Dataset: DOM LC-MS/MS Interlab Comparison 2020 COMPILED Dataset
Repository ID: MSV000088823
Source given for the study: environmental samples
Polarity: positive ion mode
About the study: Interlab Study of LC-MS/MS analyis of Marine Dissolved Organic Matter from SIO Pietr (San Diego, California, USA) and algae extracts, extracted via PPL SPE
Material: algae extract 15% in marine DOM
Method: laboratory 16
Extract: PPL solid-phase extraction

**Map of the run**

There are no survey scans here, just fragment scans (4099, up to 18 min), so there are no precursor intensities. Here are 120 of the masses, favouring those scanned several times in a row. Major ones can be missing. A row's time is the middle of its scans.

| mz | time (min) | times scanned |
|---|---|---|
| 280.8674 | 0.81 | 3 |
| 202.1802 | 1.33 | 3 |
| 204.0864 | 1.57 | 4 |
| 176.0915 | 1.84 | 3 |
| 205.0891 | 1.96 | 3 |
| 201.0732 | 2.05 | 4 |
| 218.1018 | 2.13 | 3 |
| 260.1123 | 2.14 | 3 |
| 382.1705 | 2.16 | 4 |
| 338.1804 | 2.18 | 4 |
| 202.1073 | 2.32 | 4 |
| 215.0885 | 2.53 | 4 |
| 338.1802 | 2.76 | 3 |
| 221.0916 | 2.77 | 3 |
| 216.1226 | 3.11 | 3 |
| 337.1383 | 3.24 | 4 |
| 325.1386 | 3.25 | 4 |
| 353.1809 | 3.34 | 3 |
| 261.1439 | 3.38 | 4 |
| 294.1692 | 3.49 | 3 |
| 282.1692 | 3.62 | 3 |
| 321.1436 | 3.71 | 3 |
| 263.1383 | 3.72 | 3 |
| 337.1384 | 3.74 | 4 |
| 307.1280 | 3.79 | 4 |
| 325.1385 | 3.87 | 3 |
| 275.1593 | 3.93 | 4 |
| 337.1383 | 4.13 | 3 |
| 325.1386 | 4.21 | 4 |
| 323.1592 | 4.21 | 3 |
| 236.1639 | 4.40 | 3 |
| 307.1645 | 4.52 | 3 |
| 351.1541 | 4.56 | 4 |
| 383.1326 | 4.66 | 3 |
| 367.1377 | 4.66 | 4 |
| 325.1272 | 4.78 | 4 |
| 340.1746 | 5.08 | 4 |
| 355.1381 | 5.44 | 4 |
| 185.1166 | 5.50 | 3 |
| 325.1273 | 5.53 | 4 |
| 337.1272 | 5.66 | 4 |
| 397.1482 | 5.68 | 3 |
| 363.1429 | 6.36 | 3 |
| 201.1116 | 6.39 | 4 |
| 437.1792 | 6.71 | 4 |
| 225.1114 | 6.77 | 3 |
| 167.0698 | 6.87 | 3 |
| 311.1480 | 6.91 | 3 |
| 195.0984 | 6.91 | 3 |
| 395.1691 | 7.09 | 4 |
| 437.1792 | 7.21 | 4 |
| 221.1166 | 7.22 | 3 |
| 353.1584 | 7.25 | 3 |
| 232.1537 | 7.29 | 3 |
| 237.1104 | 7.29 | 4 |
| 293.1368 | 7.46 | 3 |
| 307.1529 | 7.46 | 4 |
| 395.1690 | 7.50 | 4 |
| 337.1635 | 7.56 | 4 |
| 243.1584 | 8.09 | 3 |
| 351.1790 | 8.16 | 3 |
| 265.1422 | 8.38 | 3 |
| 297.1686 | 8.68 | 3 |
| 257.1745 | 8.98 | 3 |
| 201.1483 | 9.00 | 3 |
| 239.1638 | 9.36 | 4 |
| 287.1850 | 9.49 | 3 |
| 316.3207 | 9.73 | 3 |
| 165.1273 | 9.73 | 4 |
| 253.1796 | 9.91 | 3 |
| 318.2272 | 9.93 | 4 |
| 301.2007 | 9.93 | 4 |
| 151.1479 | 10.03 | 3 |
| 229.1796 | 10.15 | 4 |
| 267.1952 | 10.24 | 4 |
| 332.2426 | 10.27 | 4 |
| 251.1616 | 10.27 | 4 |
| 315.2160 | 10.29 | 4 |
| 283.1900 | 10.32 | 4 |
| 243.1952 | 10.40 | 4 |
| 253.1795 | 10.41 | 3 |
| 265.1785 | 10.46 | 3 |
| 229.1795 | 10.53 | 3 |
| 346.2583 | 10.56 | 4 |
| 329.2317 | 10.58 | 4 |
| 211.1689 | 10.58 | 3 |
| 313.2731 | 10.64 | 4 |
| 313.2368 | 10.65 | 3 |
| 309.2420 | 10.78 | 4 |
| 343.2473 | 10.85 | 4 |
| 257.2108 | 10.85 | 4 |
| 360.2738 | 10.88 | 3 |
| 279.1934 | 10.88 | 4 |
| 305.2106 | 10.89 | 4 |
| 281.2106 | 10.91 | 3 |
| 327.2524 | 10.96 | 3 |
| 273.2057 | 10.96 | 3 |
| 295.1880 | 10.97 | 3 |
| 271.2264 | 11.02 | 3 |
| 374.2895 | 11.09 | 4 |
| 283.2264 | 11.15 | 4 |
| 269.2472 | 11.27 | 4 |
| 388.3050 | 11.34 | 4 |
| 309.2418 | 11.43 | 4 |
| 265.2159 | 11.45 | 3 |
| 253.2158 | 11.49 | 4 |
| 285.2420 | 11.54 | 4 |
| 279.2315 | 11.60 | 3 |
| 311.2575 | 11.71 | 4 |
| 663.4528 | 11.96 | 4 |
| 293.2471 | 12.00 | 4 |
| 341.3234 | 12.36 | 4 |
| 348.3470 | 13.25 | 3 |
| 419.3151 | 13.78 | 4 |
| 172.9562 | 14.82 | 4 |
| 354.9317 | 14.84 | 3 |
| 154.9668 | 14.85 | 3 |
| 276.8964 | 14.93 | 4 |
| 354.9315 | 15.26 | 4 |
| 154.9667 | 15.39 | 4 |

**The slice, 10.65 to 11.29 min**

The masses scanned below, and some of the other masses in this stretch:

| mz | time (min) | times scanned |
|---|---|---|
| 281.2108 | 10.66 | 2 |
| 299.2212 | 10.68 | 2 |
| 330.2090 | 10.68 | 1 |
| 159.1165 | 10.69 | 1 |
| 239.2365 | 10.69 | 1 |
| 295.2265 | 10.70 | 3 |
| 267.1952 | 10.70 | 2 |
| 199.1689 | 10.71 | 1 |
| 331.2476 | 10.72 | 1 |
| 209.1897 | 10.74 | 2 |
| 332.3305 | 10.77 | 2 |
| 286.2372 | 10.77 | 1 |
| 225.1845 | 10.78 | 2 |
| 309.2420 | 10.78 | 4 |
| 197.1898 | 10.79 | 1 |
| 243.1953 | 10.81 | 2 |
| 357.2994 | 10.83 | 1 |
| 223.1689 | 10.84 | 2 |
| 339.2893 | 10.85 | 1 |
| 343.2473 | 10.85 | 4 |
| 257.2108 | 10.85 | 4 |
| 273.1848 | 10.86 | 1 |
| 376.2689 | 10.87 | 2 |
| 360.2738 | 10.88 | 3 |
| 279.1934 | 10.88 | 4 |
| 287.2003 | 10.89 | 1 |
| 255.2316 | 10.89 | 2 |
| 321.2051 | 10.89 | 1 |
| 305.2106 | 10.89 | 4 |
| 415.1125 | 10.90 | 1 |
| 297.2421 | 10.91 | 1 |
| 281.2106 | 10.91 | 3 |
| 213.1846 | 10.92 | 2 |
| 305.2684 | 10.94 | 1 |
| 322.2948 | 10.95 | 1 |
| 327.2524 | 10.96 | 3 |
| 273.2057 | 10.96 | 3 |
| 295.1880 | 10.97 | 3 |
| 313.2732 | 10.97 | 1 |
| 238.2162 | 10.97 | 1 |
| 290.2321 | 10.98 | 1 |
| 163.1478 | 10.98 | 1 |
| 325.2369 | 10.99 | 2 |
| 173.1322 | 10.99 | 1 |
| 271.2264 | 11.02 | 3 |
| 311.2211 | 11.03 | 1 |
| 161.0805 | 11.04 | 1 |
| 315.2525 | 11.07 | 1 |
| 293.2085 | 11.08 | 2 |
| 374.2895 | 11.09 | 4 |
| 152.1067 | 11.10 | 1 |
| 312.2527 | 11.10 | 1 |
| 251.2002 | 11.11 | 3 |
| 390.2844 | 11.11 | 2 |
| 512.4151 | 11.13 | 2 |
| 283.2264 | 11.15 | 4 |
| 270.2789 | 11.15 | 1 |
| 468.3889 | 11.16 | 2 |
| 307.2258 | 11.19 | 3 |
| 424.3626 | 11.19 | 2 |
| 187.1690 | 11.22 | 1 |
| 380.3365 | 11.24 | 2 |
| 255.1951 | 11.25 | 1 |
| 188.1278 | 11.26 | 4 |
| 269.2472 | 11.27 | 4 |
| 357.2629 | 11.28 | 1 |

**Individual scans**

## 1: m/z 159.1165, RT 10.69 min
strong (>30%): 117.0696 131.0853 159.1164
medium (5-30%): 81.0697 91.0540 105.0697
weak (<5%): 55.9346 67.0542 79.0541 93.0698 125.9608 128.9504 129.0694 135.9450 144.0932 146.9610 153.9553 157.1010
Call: The ion is C12H15+.
Peak formulas, by exact mass: m/z 159.1164 precursor | m/z 131.0853 C10H11+ (C2H4 lost) | m/z 117.0696 C9H9+ (C3H6 lost) | m/z 105.0697 C8H9+ (C4H6 lost) | m/z 93.0698 C7H9+ (C5H6 lost) | m/z 91.0540 C7H7+ (C5H8 lost) | m/z 81.0697 C6H9+ (C6H6 lost) | m/z 79.0541 C6H7+ (C6H8 lost) | m/z 67.0542 C5H7+ (C7H8 lost)

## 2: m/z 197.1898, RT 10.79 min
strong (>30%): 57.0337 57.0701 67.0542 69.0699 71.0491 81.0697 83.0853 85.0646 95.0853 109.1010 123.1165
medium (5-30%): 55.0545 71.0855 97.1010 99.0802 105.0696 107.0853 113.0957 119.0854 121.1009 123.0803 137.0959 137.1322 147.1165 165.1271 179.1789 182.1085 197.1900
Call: The ion is C13H25O+.
Peak formulas, by exact mass: m/z 197.1900 precursor | m/z 179.1789 C13H23+ (H2O lost) | m/z 137.1322 C10H17+ (C3H8O lost) | m/z 123.1165 C9H15+ (C4H10O lost) | m/z 113.0957 C7H13O+ (C6H12 lost) | m/z 109.1010 C8H13+ (C5H12O lost) | m/z 107.0853 C8H11+ | m/z 99.0802 C6H11O+ (C7H14 lost) | m/z 97.1010 C7H13+ | m/z 95.0853 C7H11+ | m/z 85.0646 C5H9O+ | m/z 83.0853 C6H11+ | m/z 81.0697 C6H9+ | m/z 71.0855 C5H11+ | m/z 71.0491 C4H7O+ | m/z 69.0699 C5H9+ | m/z 67.0542 C5H7+ | m/z 57.0701 C4H9+ | m/z 57.0337 C3H5O+ | m/z 55.0545 C4H7+

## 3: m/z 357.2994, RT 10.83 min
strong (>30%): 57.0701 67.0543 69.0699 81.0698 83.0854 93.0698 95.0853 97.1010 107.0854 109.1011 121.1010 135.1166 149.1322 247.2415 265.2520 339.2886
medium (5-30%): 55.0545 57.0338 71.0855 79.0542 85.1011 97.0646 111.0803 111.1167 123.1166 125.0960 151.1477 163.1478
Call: [M+H]+ of MG 18:1, C21H40O4.
Peak formulas, by exact mass: m/z 339.2886 C21H39O3+ (H2O lost) | m/z 265.2520 C18H33O+ (C3H8O3 lost) | m/z 247.2415 C18H31+ | m/z 163.1478 C12H19+ | m/z 151.1477 C11H19+ | m/z 149.1322 C11H17+ | m/z 135.1166 C10H15+ | m/z 125.0960 C8H13O+ | m/z 123.1166 C9H15+ | m/z 121.1010 C9H13+ | m/z 111.1167 C8H15+ | m/z 111.0803 C7H11O+ | m/z 109.1011 C8H13+ | m/z 107.0854 C8H11+ | m/z 97.1010 C7H13+ | m/z 97.0646 C6H9O+ | m/z 95.0853 C7H11+ | m/z 93.0698 C7H9+ | m/z 85.1011 C6H13+ | m/z 83.0854 C6H11+ | m/z 81.0698 C6H9+ | m/z 79.0542 C6H7+ | m/z 71.0855 C5H11+ | m/z 69.0699 C5H9+ | m/z 67.0543 C5H7+ | m/z 57.0701 C4H9+ | m/z 57.0338 C3H5O+ | m/z 55.0545 C4H7+

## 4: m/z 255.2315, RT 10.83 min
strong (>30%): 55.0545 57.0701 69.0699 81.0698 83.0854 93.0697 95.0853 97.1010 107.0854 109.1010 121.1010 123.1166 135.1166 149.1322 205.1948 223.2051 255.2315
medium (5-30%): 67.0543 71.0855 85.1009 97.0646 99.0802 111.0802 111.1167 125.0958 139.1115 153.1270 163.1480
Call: C16H31O2+; most likely C16H30O2 as [M+H]+. No structure assigned.
Ranked candidates for C16H32O3 [M+H-H2O]+: methyl 10-hydroxypentadecanoate, CCCCCC(O)CCCCCCCCC(=O)OC 0.06 | methyl 8-hydroxypentadecanoate, CCCCCCCC(O)CCCCCCC(=O)OC 0.05 | methyl 7-hydroxypentadecanoate, CCCCCCCCC(O)CCCCCC(=O)OC 0.05 | methyl 9-hydroxypentadecanoate, CCCCCCC(O)CCCCCCCC(=O)OC 0.05 | none of these 0.79
Peak formulas, by exact mass: m/z 255.2315 precursor | m/z 223.2051 C15H27O+ (CH4O lost) | m/z 205.1948 C15H25+ | m/z 153.1270 C10H17O+ | m/z 139.1115 C9H15O+ | m/z 135.1166 C10H15+ | m/z 125.0958 C8H13O+ | m/z 123.1166 C9H15+ | m/z 121.1010 C9H13+ | m/z 111.1167 C8H15+ | m/z 111.0802 C7H11O+ | m/z 109.1010 C8H13+ | m/z 107.0854 C8H11+ | m/z 99.0802 C6H11O+ | m/z 97.1010 C7H13+ | m/z 97.0646 C6H9O+ | m/z 95.0853 C7H11+ | m/z 93.0697 C7H9+ | m/z 85.1009 C6H13+ | m/z 83.0854 C6H11+ | m/z 81.0698 C6H9+ | m/z 71.0855 C5H11+ | m/z 69.0699 C5H9+ | m/z 67.0543 C5H7+ | m/z 57.0701 C4H9+ | m/z 55.0545 C4H7+

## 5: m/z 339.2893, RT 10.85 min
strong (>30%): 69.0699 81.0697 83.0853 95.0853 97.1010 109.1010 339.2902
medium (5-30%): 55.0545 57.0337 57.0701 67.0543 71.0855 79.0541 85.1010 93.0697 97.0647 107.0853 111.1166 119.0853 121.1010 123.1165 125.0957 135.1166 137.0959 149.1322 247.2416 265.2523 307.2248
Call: Comes out with scan 3, and together they fit one molecule, C21H40O4, as [M+H]+ there and [M+H-H2O]+ here. That would make the ion C21H39O3+.
Peak formulas, by exact mass: m/z 339.2902 precursor | m/z 265.2523 C18H33O+ (C3H6O2 lost) | m/z 247.2416 C18H31+ (C3H8O3 lost) | m/z 149.1322 C11H17+ | m/z 137.0959 C9H13O+ | m/z 135.1166 C10H15+ | m/z 125.0957 C8H13O+ | m/z 123.1165 C9H15+ | m/z 121.1010 C9H13+ | m/z 119.0853 C9H11+ | m/z 111.1166 C8H15+ | m/z 109.1010 C8H13+ | m/z 107.0853 C8H11+ | m/z 97.1010 C7H13+ | m/z 97.0647 C6H9O+ | m/z 95.0853 C7H11+ | m/z 93.0697 C7H9+ | m/z 85.1010 C6H13+ | m/z 83.0853 C6H11+ | m/z 81.0697 C6H9+ | m/z 79.0541 C6H7+ | m/z 71.0855 C5H11+ | m/z 69.0699 C5H9+ | m/z 67.0543 C5H7+ | m/z 57.0701 C4H9+ | m/z 57.0337 C3H5O+ | m/z 55.0545 C4H7+

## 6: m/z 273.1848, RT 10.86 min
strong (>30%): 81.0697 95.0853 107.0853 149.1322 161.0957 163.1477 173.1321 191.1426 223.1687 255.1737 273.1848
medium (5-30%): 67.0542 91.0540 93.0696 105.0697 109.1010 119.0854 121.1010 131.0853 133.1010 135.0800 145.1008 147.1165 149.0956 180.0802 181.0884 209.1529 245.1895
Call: The ion is C18H25O2+.
Peak formulas, by exact mass: m/z 273.1848 precursor | m/z 255.1737 C18H23O+ (H2O lost) | m/z 245.1895 C17H25O+ (CO lost) | m/z 223.1687 C14H23O2+ (C4H2 lost) | m/z 209.1529 C13H21O2+ (C5H4 lost) | m/z 191.1426 C13H19O+ (C5H6O lost) | m/z 173.1321 C13H17+ | m/z 163.1477 C12H19+ | m/z 161.0957 C11H13O+ | m/z 149.1322 C11H17+ | m/z 149.0956 C10H13O+ | m/z 147.1165 C11H15+ | m/z 145.1008 C11H13+ | m/z 135.0800 C9H11O+ | m/z 133.1010 C10H13+ | m/z 131.0853 C10H11+ | m/z 121.1010 C9H13+ | m/z 119.0854 C9H11+ | m/z 109.1010 C8H13+ | m/z 107.0853 C8H11+ | m/z 105.0697 C8H9+ | m/z 95.0853 C7H11+ | m/z 93.0696 C7H9+ | m/z 91.0540 C7H7+ | m/z 81.0697 C6H9+ | m/z 67.0542 C5H7+

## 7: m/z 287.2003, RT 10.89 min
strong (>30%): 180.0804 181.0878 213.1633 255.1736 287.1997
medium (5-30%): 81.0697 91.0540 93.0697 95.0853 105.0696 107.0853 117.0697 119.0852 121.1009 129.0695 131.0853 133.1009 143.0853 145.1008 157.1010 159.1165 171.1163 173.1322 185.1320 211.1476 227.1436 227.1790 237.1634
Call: The ion is C19H27O2+.
Peak formulas, by exact mass: m/z 287.1997 precursor | m/z 255.1736 C18H23O+ (CH4O lost) | m/z 237.1634 C18H21+ | m/z 227.1790 C17H23+ (C2H4O2 lost) | m/z 213.1633 C16H21+ (C3H6O2 lost) | m/z 211.1476 C16H19+ (C3H8O2 lost) | m/z 185.1320 C14H17+ | m/z 173.1322 C13H17+ | m/z 171.1163 C13H15+ | m/z 159.1165 C12H15+ | m/z 157.1010 C12H13+ | m/z 145.1008 C11H13+ | m/z 143.0853 C11H11+ | m/z 133.1009 C10H13+ | m/z 131.0853 C10H11+ | m/z 129.0695 C10H9+ | m/z 121.1009 C9H13+ | m/z 119.0852 C9H11+ | m/z 117.0697 C9H9+ | m/z 107.0853 C8H11+ | m/z 105.0696 C8H9+ | m/z 95.0853 C7H11+ | m/z 93.0697 C7H9+ | m/z 91.0540 C7H7+ | m/z 81.0697 C6H9+

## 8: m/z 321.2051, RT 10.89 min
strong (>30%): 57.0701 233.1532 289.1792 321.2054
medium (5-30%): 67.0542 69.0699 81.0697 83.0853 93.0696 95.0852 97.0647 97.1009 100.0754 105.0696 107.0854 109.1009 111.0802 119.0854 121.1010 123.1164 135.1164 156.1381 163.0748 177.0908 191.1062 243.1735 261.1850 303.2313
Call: The ion is C19H29O4+.
Peak formulas, by exact mass: m/z 321.2054 precursor | m/z 289.1792 C18H25O3+ (CH4O lost) | m/z 261.1850 C17H25O2+ (C2H4O2 lost) | m/z 243.1735 C17H23O+ (C2H6O3 lost) | m/z 233.1532 C15H21O2+ (C4H8O2 lost) | m/z 191.1062 C12H15O2+ | m/z 177.0908 C11H13O2+ | m/z 163.0748 C10H11O2+ | m/z 135.1164 C10H15+ | m/z 123.1164 C9H15+ | m/z 121.1010 C9H13+ | m/z 119.0854 C9H11+ | m/z 111.0802 C7H11O+ | m/z 109.1009 C8H13+ | m/z 107.0854 C8H11+ | m/z 105.0696 C8H9+ | m/z 97.1009 C7H13+ | m/z 97.0647 C6H9O+ | m/z 95.0852 C7H11+ | m/z 93.0696 C7H9+ | m/z 83.0853 C6H11+ | m/z 81.0697 C6H9+ | m/z 69.0699 C5H9+ | m/z 67.0542 C5H7+ | m/z 57.0701 C4H9+

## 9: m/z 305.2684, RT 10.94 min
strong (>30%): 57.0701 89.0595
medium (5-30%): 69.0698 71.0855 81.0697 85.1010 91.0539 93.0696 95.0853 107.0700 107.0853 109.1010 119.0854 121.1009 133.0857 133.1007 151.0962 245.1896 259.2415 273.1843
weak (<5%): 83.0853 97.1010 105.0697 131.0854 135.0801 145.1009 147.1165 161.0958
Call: Tentatively 2-[2-(2-undecoxyethoxy)ethoxy]ethanol, CCCCCCCCCCCOCCOCCOCCO or a related isomer (C17H36O4, [M+H]+).
Peak formulas, by exact mass: m/z 151.0962 C6H15O4+ | m/z 147.1165 C11H15+ | m/z 133.1007 C10H13+ | m/z 121.1009 C9H13+ | m/z 119.0854 C9H11+ | m/z 109.1010 C8H13+ | m/z 107.0853 C8H11+ | m/z 107.0700 C4H11O3+ | m/z 105.0697 C8H9+ | m/z 97.1010 C7H13+ | m/z 95.0853 C7H11+ | m/z 93.0696 C7H9+ | m/z 91.0539 C7H7+ | m/z 85.1010 C6H13+ | m/z 83.0853 C6H11+ | m/z 81.0697 C6H9+ | m/z 71.0855 C5H11+ | m/z 69.0698 C5H9+ | m/z 57.0701 C4H9+

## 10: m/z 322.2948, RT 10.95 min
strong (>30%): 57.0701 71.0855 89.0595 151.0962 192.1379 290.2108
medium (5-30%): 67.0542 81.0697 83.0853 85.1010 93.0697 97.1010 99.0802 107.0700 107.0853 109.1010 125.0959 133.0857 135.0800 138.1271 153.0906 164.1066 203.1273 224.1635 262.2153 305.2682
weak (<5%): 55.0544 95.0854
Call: Appears at about the same time as scan 9, and together they fit one molecule, C17H36O4, as [M+H]+ there and [M+NH4]+ here. That would make the ion C17H40NO4+.
Peak formulas, by exact mass: m/z 305.2682 C17H37O4+ (NH3 lost) | m/z 151.0962 C6H15O4+ | m/z 125.0959 C8H13O+ | m/z 109.1010 C8H13+ | m/z 107.0853 C8H11+ | m/z 107.0700 C4H11O3+ | m/z 99.0802 C6H11O+ | m/z 97.1010 C7H13+ | m/z 95.0854 C7H11+ | m/z 93.0697 C7H9+ | m/z 85.1010 C6H13+ | m/z 83.0853 C6H11+ | m/z 81.0697 C6H9+ | m/z 71.0855 C5H11+ | m/z 67.0542 C5H7+ | m/z 57.0701 C4H9+ | m/z 55.0544 C4H7+

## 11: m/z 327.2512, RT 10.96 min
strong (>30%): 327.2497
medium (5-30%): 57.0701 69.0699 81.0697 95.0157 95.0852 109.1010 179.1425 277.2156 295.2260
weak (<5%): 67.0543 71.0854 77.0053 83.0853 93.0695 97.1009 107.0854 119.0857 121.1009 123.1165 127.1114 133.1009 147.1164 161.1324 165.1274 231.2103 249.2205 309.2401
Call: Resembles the [M+H-H2O]+ spectrum of FA 18:1;O methyl ester (m/z 295.2632); the precursor differs by +O2. Ion formula C19H35O4+. Reads as two more oxygens. The scaffold is a hypothesis.
Peak formulas, by exact mass: m/z 327.2497 precursor | m/z 295.2260 C18H31O3+ (CH4O lost) | m/z 277.2156 C18H29O2+ | m/z 179.1425 C12H19O+ | m/z 165.1274 C11H17O+ | m/z 161.1324 C12H17+ | m/z 147.1164 C11H15+ | m/z 133.1009 C10H13+ | m/z 123.1165 C9H15+ | m/z 121.1009 C9H13+ | m/z 119.0857 C9H11+ | m/z 109.1010 C8H13+ | m/z 107.0854 C8H11+ | m/z 97.1009 C7H13+ | m/z 95.0852 C7H11+ | m/z 93.0695 C7H9+ | m/z 83.0853 C6H11+ | m/z 81.0697 C6H9+ | m/z 71.0854 C5H11+ | m/z 69.0699 C5H9+ | m/z 67.0543 C5H7+ | m/z 57.0701 C4H9+

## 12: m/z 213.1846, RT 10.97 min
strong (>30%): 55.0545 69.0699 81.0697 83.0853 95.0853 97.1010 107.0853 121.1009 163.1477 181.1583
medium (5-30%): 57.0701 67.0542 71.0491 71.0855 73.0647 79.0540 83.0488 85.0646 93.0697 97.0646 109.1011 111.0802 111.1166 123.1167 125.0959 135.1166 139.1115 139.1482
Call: The ion is C13H25O2+.
Peak formulas, by exact mass: m/z 181.1583 C12H21O+ (CH4O lost) | m/z 163.1477 C12H19+ | m/z 139.1482 C10H19+ (C3H6O2 lost) | m/z 139.1115 C9H15O+ (C4H10O lost) | m/z 135.1166 C10H15+ | m/z 125.0959 C8H13O+ (C5H12O lost) | m/z 123.1167 C9H15+ (C4H10O2 lost) | m/z 111.1166 C8H15+ | m/z 111.0802 C7H11O+ | m/z 109.1011 C8H13+ | m/z 107.0853 C8H11+ | m/z 97.1010 C7H13+ | m/z 97.0646 C6H9O+ | m/z 95.0853 C7H11+ | m/z 93.0697 C7H9+ | m/z 85.0646 C5H9O+ | m/z 83.0853 C6H11+ | m/z 83.0488 C5H7O+ | m/z 81.0697 C6H9+ | m/z 79.0540 C6H7+ | m/z 73.0647 C4H9O+ | m/z 71.0855 C5H11+ | m/z 71.0491 C4H7O+ | m/z 69.0699 C5H9+ | m/z 67.0542 C5H7+ | m/z 57.0701 C4H9+ | m/z 55.0545 C4H7+

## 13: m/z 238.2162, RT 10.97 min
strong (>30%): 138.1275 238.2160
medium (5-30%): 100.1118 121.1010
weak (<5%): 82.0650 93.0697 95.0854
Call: The ion is C15H28NO+.
Peak formulas, by exact mass: m/z 238.2160 precursor | m/z 138.1275 C9H16N+ | m/z 121.1010 C9H13+ | m/z 100.1118 C6H14N+

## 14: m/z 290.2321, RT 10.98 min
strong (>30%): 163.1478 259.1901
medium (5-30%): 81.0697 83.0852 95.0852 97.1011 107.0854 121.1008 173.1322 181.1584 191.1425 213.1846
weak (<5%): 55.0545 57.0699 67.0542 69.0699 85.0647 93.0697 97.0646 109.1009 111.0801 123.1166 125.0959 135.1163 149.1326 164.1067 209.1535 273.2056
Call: The ion is C15H32NO4+.
Peak formulas, by exact mass: m/z 259.1901 C14H27O4+ (CH5N lost) | m/z 213.1846 C13H25O2+ (C2H7NO2 lost) | m/z 209.1535 C13H21O2+ | m/z 191.1425 C13H19O+ | m/z 181.1584 C12H21O+ | m/z 173.1322 C13H17+ | m/z 163.1478 C12H19+ | m/z 121.1008 C9H13+ | m/z 107.0854 C8H11+ | m/z 97.1011 C7H13+ | m/z 95.0852 C7H11+ | m/z 83.0852 C6H11+ | m/z 81.0697 C6H9+ | m/z 69.0699 C5H9+

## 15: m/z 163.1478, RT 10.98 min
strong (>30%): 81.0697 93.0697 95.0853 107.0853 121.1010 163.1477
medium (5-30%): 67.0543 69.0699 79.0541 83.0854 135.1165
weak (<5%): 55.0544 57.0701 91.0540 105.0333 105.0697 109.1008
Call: The ion is C12H19+.
Peak formulas, by exact mass: m/z 163.1477 precursor | m/z 135.1165 C10H15+ (C2H4 lost) | m/z 121.1010 C9H13+ (C3H6 lost) | m/z 107.0853 C8H11+ (C4H8 lost) | m/z 95.0853 C7H11+ (C5H8 lost) | m/z 93.0697 C7H9+ (C5H10 lost) | m/z 91.0540 C7H7+ (C5H12 lost) | m/z 83.0854 C6H11+ (C6H8 lost) | m/z 81.0697 C6H9+ (C6H10 lost) | m/z 79.0541 C6H7+ (C6H12 lost) | m/z 69.0699 C5H9+ (C7H10 lost) | m/z 67.0543 C5H7+ (C7H12 lost) | m/z 55.0544 C4H7+

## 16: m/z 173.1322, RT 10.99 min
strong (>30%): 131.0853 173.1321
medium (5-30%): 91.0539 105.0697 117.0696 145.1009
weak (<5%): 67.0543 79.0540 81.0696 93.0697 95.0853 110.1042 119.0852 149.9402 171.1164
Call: The ion is C13H17+.
Peak formulas, by exact mass: m/z 173.1321 precursor | m/z 145.1009 C11H13+ (C2H4 lost) | m/z 131.0853 C10H11+ (C3H6 lost) | m/z 119.0852 C9H11+ (C4H6 lost) | m/z 117.0696 C9H9+ (C4H8 lost) | m/z 105.0697 C8H9+ (C5H8 lost) | m/z 95.0853 C7H11+ (C6H6 lost) | m/z 93.0697 C7H9+ (C6H8 lost) | m/z 91.0539 C7H7+ (C6H10 lost) | m/z 81.0696 C6H9+ (C7H8 lost) | m/z 79.0540 C6H7+ (C7H10 lost) | m/z 67.0543 C5H7+

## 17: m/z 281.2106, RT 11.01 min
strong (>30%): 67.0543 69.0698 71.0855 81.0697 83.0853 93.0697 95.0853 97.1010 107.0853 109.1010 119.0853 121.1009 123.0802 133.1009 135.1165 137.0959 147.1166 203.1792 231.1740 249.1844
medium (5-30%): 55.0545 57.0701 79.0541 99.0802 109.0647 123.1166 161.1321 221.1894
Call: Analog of FA 18:3;O; mass difference -14.0157, -CH2. So [M+H]+ of C17H28O3. Probably one CH2 fewer (demethylated form or lower homolog); the site is not known. The formula is firmer than the structure.
Peak formulas, by exact mass: m/z 161.1321 C12H17+ | m/z 147.1166 C11H15+ | m/z 137.0959 C9H13O+ | m/z 135.1165 C10H15+ | m/z 133.1009 C10H13+ | m/z 123.1166 C9H15+ | m/z 123.0802 C8H11O+ | m/z 121.1009 C9H13+ | m/z 119.0853 C9H11+ | m/z 109.1010 C8H13+ | m/z 109.0647 C7H9O+ | m/z 107.0853 C8H11+ | m/z 99.0802 C6H11O+ | m/z 97.1010 C7H13+ | m/z 95.0853 C7H11+ | m/z 93.0697 C7H9+ | m/z 83.0853 C6H11+ | m/z 81.0697 C6H9+ | m/z 79.0541 C6H7+ | m/z 71.0855 C5H11+ | m/z 69.0698 C5H9+ | m/z 67.0543 C5H7+ | m/z 57.0701 C4H9+ | m/z 55.0545 C4H7+

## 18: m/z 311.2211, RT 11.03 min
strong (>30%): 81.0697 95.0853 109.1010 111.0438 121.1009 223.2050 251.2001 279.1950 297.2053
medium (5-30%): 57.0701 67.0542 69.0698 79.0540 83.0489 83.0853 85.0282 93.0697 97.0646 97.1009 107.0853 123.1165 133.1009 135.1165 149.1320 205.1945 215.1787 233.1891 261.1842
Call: The ion is C18H31O4+.
Peak formulas, by exact mass: m/z 297.2053 C17H29O4+ (CH2 lost) | m/z 279.1950 C17H27O3+ (CH4O lost) | m/z 261.1842 C17H25O2+ | m/z 251.2001 C16H27O2+ (C2H4O2 lost) | m/z 233.1891 C16H25O+ (C2H6O3 lost) | m/z 223.2050 C15H27O+ (C3H4O3 lost) | m/z 215.1787 C16H23+ | m/z 205.1945 C15H25+ | m/z 149.1320 C11H17+ | m/z 135.1165 C10H15+ | m/z 133.1009 C10H13+ | m/z 123.1165 C9H15+ | m/z 121.1009 C9H13+ | m/z 111.0438 C6H7O2+ | m/z 109.1010 C8H13+ | m/z 107.0853 C8H11+ | m/z 97.1009 C7H13+ | m/z 97.0646 C6H9O+ | m/z 95.0853 C7H11+ | m/z 93.0697 C7H9+ | m/z 85.0282 C4H5O2+ | m/z 83.0853 C6H11+ | m/z 83.0489 C5H7O+ | m/z 81.0697 C6H9+ | m/z 79.0540 C6H7+ | m/z 69.0698 C5H9+ | m/z 67.0542 C5H7+ | m/z 57.0701 C4H9+

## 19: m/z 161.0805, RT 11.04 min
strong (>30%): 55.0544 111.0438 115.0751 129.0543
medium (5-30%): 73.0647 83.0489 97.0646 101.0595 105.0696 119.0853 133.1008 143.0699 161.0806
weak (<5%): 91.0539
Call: The ion is C7H13O4+.
Peak formulas, by exact mass: m/z 161.0806 precursor | m/z 143.0699 C7H11O3+ (H2O lost) | m/z 129.0543 C6H9O3+ (CH4O lost) | m/z 115.0751 C6H11O2+ (CH2O2 lost) | m/z 111.0438 C6H7O2+ | m/z 101.0595 C5H9O2+ (C2H4O2 lost) | m/z 97.0646 C6H9O+ (CH2O2 + H2O lost) | m/z 83.0489 C5H7O+ (C2H6O3 lost) | m/z 73.0647 C4H9O+ (C3H4O3 lost) | m/z 55.0544 C4H7+

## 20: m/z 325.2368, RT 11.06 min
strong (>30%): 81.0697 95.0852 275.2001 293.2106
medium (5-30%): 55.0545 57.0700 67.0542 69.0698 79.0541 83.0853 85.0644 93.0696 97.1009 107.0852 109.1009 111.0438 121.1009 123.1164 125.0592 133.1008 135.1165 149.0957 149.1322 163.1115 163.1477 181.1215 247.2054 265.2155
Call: The ion is C19H33O4+.
Peak formulas, by exact mass: m/z 293.2106 C18H29O3+ (CH4O lost) | m/z 275.2001 C18H27O2+ | m/z 265.2155 C17H29O2+ (C2H4O2 lost) | m/z 247.2054 C17H27O+ (C2H6O3 lost) | m/z 181.1215 C11H17O2+ | m/z 163.1477 C12H19+ | m/z 163.1115 C11H15O+ | m/z 149.1322 C11H17+ | m/z 149.0957 C10H13O+ | m/z 135.1165 C10H15+ | m/z 133.1008 C10H13+ | m/z 125.0592 C7H9O2+ | m/z 123.1164 C9H15+ | m/z 121.1009 C9H13+ | m/z 111.0438 C6H7O2+ | m/z 109.1009 C8H13+ | m/z 107.0852 C8H11+ | m/z 97.1009 C7H13+ | m/z 95.0852 C7H11+ | m/z 93.0696 C7H9+ | m/z 85.0644 C5H9O+ | m/z 83.0853 C6H11+ | m/z 81.0697 C6H9+ | m/z 79.0541 C6H7+ | m/z 69.0698 C5H9+ | m/z 67.0542 C5H7+ | m/z 57.0700 C4H9+ | m/z 55.0545 C4H7+

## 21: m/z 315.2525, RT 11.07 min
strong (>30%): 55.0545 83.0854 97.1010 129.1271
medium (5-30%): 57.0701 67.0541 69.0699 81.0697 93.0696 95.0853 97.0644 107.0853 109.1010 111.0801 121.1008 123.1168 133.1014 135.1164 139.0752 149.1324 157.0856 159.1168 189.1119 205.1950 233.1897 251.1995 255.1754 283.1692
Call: C18H35O4+; most likely C18H34O4 as [M+H]+. No structure assigned.
Peak formulas, by exact mass: m/z 251.1995 C16H27O2+ | m/z 233.1897 C16H25O+ | m/z 205.1950 C15H25+ | m/z 189.1119 C9H17O4+ | m/z 159.1168 C12H15+ | m/z 157.0856 C8H13O3+ | m/z 149.1324 C11H17+ | m/z 139.0752 C8H11O2+ | m/z 135.1164 C10H15+ | m/z 133.1014 C10H13+ | m/z 129.1271 C8H17O+ | m/z 123.1168 C9H15+ | m/z 121.1008 C9H13+ | m/z 111.0801 C7H11O+ | m/z 109.1010 C8H13+ | m/z 107.0853 C8H11+ | m/z 97.1010 C7H13+ | m/z 97.0644 C6H9O+ | m/z 95.0853 C7H11+ | m/z 93.0696 C7H9+ | m/z 83.0854 C6H11+ | m/z 81.0697 C6H9+ | m/z 69.0699 C5H9+ | m/z 67.0541 C5H7+ | m/z 57.0701 C4H9+ | m/z 55.0545 C4H7+

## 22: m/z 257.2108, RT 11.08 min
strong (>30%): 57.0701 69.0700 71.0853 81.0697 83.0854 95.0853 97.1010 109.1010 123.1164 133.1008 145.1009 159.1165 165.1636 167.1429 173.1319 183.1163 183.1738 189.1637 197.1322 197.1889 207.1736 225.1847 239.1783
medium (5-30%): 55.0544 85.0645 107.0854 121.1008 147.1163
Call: The ion is C15H29O3+.
Peak formulas, by exact mass: m/z 225.1847 C14H25O2+ (CH4O lost) | m/z 207.1736 C14H23O+ | m/z 197.1889 C13H25O+ (C2H4O2 lost) | m/z 189.1637 C14H21+ | m/z 183.1738 C12H23O+ (C3H6O2 lost) | m/z 173.1319 C13H17+ | m/z 167.1429 C11H19O+ (C4H10O2 lost) | m/z 165.1636 C12H21+ (C3H8O3 lost) | m/z 159.1165 C12H15+ | m/z 133.1008 C10H13+ | m/z 123.1164 C9H15+ | m/z 121.1008 C9H13+ | m/z 109.1010 C8H13+ | m/z 107.0854 C8H11+ | m/z 97.1010 C7H13+ | m/z 95.0853 C7H11+ | m/z 85.0645 C5H9O+ | m/z 83.0854 C6H11+ | m/z 81.0697 C6H9+ | m/z 71.0853 C5H11+ | m/z 69.0700 C5H9+ | m/z 57.0701 C4H9+ | m/z 55.0544 C4H7+

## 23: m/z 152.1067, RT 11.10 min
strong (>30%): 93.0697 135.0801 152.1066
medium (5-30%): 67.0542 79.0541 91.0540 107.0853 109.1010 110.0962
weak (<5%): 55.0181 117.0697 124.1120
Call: The ion is C9H14NO+.
Peak formulas, by exact mass: m/z 152.1066 precursor | m/z 135.0801 C9H11O+ (NH3 lost) | m/z 117.0697 C9H9+ (H2O + NH3 lost) | m/z 110.0962 C7H12N+ (C2H2O lost) | m/z 109.1010 C8H13+ (HNCO lost) | m/z 107.0853 C8H11+ (CH3NO lost) | m/z 93.0697 C7H9+ (C2H5NO lost) | m/z 91.0540 C7H7+ (C2H7NO lost) | m/z 79.0541 C6H7+ (C3H7NO lost) | m/z 67.0542 C5H7+ (C4H7NO lost)

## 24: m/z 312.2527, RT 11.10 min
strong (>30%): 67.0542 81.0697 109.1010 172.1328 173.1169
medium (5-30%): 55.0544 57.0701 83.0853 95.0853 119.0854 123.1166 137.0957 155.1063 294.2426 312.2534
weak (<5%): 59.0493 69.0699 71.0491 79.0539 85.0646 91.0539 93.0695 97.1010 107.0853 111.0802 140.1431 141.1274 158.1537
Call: The ion is C18H34NO3+.
Peak formulas, by exact mass: m/z 312.2534 precursor | m/z 294.2426 C18H32NO2+ (H2O lost) | m/z 173.1169 C9H17O3+ | m/z 172.1328 C9H18NO2+ | m/z 155.1063 C9H15O2+ | m/z 141.1274 C9H17O+ | m/z 140.1431 C9H18N+ | m/z 137.0957 C9H13O+ | m/z 123.1166 C9H15+ | m/z 119.0854 C9H11+ | m/z 109.1010 C8H13+ | m/z 95.0853 C7H11+ | m/z 93.0695 C7H9+ | m/z 83.0853 C6H11+ | m/z 81.0697 C6H9+ | m/z 71.0491 C4H7O+ | m/z 69.0699 C5H9+ | m/z 67.0542 C5H7+ | m/z 59.0493 C3H7O+ | m/z 57.0701 C4H9+ | m/z 55.0544 C4H7+

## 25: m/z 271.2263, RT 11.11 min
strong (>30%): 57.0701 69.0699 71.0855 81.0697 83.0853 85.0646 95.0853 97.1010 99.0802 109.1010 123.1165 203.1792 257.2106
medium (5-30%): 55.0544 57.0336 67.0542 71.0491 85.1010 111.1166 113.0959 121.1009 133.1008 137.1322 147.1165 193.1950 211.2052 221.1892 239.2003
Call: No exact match. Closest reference: FA 18:1;O2 ([M+H-H2O]+ 297.2424), shifted by -26.0157 (-C2H2). That gives C16H31O3+. The link is tentative.
Peak formulas, by exact mass: m/z 147.1165 C11H15+ | m/z 137.1322 C10H17+ | m/z 133.1008 C10H13+ | m/z 123.1165 C9H15+ | m/z 121.1009 C9H13+ | m/z 113.0959 C7H13O+ | m/z 111.1166 C8H15+ | m/z 109.1010 C8H13+ | m/z 99.0802 C6H11O+ | m/z 97.1010 C7H13+ | m/z 95.0853 C7H11+ | m/z 85.1010 C6H13+ | m/z 85.0646 C5H9O+ | m/z 83.0853 C6H11+ | m/z 81.0697 C6H9+ | m/z 71.0855 C5H11+ | m/z 71.0491 C4H7O+ | m/z 69.0699 C5H9+ | m/z 67.0542 C5H7+ | m/z 57.0701 C4H9+ | m/z 57.0336 C3H5O+ | m/z 55.0544 C4H7+

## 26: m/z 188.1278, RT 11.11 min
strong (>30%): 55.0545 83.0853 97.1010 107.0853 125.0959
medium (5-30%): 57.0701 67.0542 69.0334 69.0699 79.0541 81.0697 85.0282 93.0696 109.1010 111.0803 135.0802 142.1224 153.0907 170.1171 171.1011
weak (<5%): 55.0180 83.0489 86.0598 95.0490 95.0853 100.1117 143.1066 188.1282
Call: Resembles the [M+H]+ spectrum of Azelaic acid (O=C(O)CCCCCCCC(=O)O, m/z 189.1121); the precursor differs by +HN -O. So [M+H]+ of C9H17NO3. Likely change: O replaced by NH (such as acid to amide). The formula is firmer than the structure.
Peak formulas, by exact mass: m/z 188.1282 precursor | m/z 171.1011 C9H15O3+ (NH3 lost) | m/z 170.1171 C9H16NO2+ (H2O lost) | m/z 153.0907 C9H13O2+ (H2O + NH3 lost) | m/z 143.1066 C8H15O2+ (CH3NO lost) | m/z 142.1224 C8H16NO+ (CH2O2 lost) | m/z 135.0802 C9H11O+ (2 H2O + NH3 lost) | m/z 125.0959 C8H13O+ (CH5NO2 lost) | m/z 111.0803 C7H11O+ (C2H7NO2 lost) | m/z 109.1010 C8H13+ (CH5NO3 lost) | m/z 107.0853 C8H11+ | m/z 100.1117 C6H14N+ (C3H4O3 lost) | m/z 97.1010 C7H13+ (C2H5NO3 lost) | m/z 93.0696 C7H9+ | m/z 86.0598 C4H8NO+ | m/z 85.0282 C4H5O2+ | m/z 83.0853 C6H11+ | m/z 83.0489 C5H7O+ | m/z 81.0697 C6H9+ | m/z 79.0541 C6H7+ | m/z 69.0699 C5H9+ | m/z 69.0334 C4H5O+ | m/z 67.0542 C5H7+ | m/z 55.0545 C4H7+ | m/z 55.0180 C3H3O+

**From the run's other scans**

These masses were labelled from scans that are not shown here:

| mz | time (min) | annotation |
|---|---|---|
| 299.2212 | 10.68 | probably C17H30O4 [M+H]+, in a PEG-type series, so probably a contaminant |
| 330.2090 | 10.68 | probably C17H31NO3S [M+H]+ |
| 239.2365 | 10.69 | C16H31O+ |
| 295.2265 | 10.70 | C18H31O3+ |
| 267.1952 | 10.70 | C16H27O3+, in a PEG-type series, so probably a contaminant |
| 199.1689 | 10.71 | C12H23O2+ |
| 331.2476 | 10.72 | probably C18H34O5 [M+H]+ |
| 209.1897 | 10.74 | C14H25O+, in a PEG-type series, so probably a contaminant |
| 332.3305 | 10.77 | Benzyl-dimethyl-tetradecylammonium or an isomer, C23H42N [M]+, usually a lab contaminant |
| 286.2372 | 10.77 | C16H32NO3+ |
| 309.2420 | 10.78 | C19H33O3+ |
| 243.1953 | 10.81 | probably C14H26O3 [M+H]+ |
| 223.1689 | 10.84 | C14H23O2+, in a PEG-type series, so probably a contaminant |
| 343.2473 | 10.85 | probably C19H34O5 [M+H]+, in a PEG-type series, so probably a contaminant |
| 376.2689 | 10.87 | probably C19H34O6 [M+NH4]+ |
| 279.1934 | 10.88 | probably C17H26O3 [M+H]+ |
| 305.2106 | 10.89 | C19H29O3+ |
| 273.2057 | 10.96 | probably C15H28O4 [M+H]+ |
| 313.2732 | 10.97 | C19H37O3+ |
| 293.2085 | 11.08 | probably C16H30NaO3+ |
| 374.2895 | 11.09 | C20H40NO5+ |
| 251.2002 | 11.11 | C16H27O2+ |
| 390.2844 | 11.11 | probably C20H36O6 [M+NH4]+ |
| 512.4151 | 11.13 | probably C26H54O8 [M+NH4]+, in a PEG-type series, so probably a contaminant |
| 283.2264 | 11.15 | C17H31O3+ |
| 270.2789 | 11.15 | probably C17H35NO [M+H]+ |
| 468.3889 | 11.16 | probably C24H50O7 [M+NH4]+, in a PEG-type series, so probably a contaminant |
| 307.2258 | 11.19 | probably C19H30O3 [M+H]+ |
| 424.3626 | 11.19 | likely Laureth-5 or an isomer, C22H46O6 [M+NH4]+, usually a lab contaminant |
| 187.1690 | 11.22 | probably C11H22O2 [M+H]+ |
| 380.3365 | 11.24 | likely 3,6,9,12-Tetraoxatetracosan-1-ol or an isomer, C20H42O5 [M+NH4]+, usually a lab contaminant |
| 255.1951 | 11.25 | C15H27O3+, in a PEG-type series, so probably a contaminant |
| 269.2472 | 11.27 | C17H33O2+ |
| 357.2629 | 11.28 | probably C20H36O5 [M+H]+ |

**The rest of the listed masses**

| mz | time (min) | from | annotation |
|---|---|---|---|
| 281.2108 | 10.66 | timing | probably [M+H-H2O]+ of the molecule that gives 299.2212 (C17H30O4), in a PEG-type series, so probably a contaminant |
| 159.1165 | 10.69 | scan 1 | C12H15+ |
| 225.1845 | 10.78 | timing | probably [M+H-H2O]+ of the molecule that gives 243.1953 (C14H26O3) |
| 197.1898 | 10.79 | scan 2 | C13H25O+ |
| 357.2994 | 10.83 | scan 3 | MG 18:1, C21H40O4 [M+H]+ |
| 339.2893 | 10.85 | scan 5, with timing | probably [M+H-H2O]+ of the molecule that gives 357.2994 (MG 18:1) |
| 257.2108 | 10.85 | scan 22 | C15H29O3+ |
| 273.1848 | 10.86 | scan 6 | C18H25O2+ |
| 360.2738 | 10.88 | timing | probably [M+NH4]+ of the molecule that gives 343.2473 (C19H34O5), in a PEG-type series, so probably a contaminant |
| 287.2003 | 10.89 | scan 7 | C19H27O2+ |
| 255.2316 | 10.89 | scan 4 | probably C16H30O2 [M+H]+ |
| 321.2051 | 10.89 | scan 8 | C19H29O4+ |
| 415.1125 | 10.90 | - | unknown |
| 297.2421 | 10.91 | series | probably an ethoxylated polymer, in a series with steps of C2H4O |
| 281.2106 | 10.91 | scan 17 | probably C17H28O3 [M+H]+ |
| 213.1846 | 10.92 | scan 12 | C13H25O2+ |
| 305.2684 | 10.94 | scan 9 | tentatively 2-[2-(2-undecoxyethoxy)ethoxy]ethanol or an isomer, C17H36O4 [M+H]+, usually a lab contaminant |
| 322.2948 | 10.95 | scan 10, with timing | probably [M+NH4]+ of the molecule that gives 305.2684 (tentatively 2-[2-(2-undecoxyethoxy)ethoxy]ethanol or an isomer), usually a lab contaminant |
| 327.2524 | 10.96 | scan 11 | C19H35O4+ |
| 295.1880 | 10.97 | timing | probably [M+Na]+ of the molecule that gives 273.2057 (C15H28O4) |
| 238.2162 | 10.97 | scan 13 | C15H28NO+ |
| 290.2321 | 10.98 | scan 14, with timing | probably [M+NH4]+ of the molecule that gives 273.2057 (C15H28O4) |
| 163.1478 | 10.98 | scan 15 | C12H19+ |
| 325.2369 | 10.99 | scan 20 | C19H33O4+ |
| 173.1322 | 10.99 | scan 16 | C13H17+ |
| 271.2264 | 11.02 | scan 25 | C16H31O3+ |
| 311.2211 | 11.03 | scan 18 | C18H31O4+, in a PEG-type series, so probably a contaminant |
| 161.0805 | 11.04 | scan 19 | C7H13O4+ |
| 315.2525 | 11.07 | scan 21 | probably C18H34O4 [M+H]+ |
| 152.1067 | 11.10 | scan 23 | C9H14NO+ |
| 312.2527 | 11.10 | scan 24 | C18H34NO3+ |
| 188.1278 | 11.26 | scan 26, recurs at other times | probably C9H17NO3 [M+H]+ (perhaps background, or a peak's tail) |

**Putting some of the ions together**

- At 10.68 min, 2 masses probably come from one molecule, C17H30O4, in a PEG-type series, so probably a contaminant: 299.2212 [M+H]+ and 281.2108 [M+H-H2O]+.
- At 10.81 min, 2 masses probably come from one molecule, C14H26O3: 243.1953 [M+H]+ and 225.1845 [M+H-H2O]+.
- At 10.83 min, 2 masses probably come from one molecule, MG 18:1 (C21H40O4): 357.2994 [M+H]+ and 339.2893 [M+H-H2O]+.
- At 10.85 min, 2 masses probably come from one molecule, C19H34O5, in a PEG-type series, so probably a contaminant: 343.2473 [M+H]+ and 360.2738 [M+NH4]+.
- At 10.94 min, 2 masses probably come from one molecule, tentatively 2-[2-(2-undecoxyethoxy)ethoxy]ethanol or an isomer (C17H36O4), usually a lab contaminant: 305.2684 [M+H]+ and 322.2948 [M+NH4]+.
- At 10.96 min, 3 masses probably come from one molecule, C15H28O4: 273.2057 [M+H]+, 295.1880 [M+Na]+ and 290.2321 [M+NH4]+.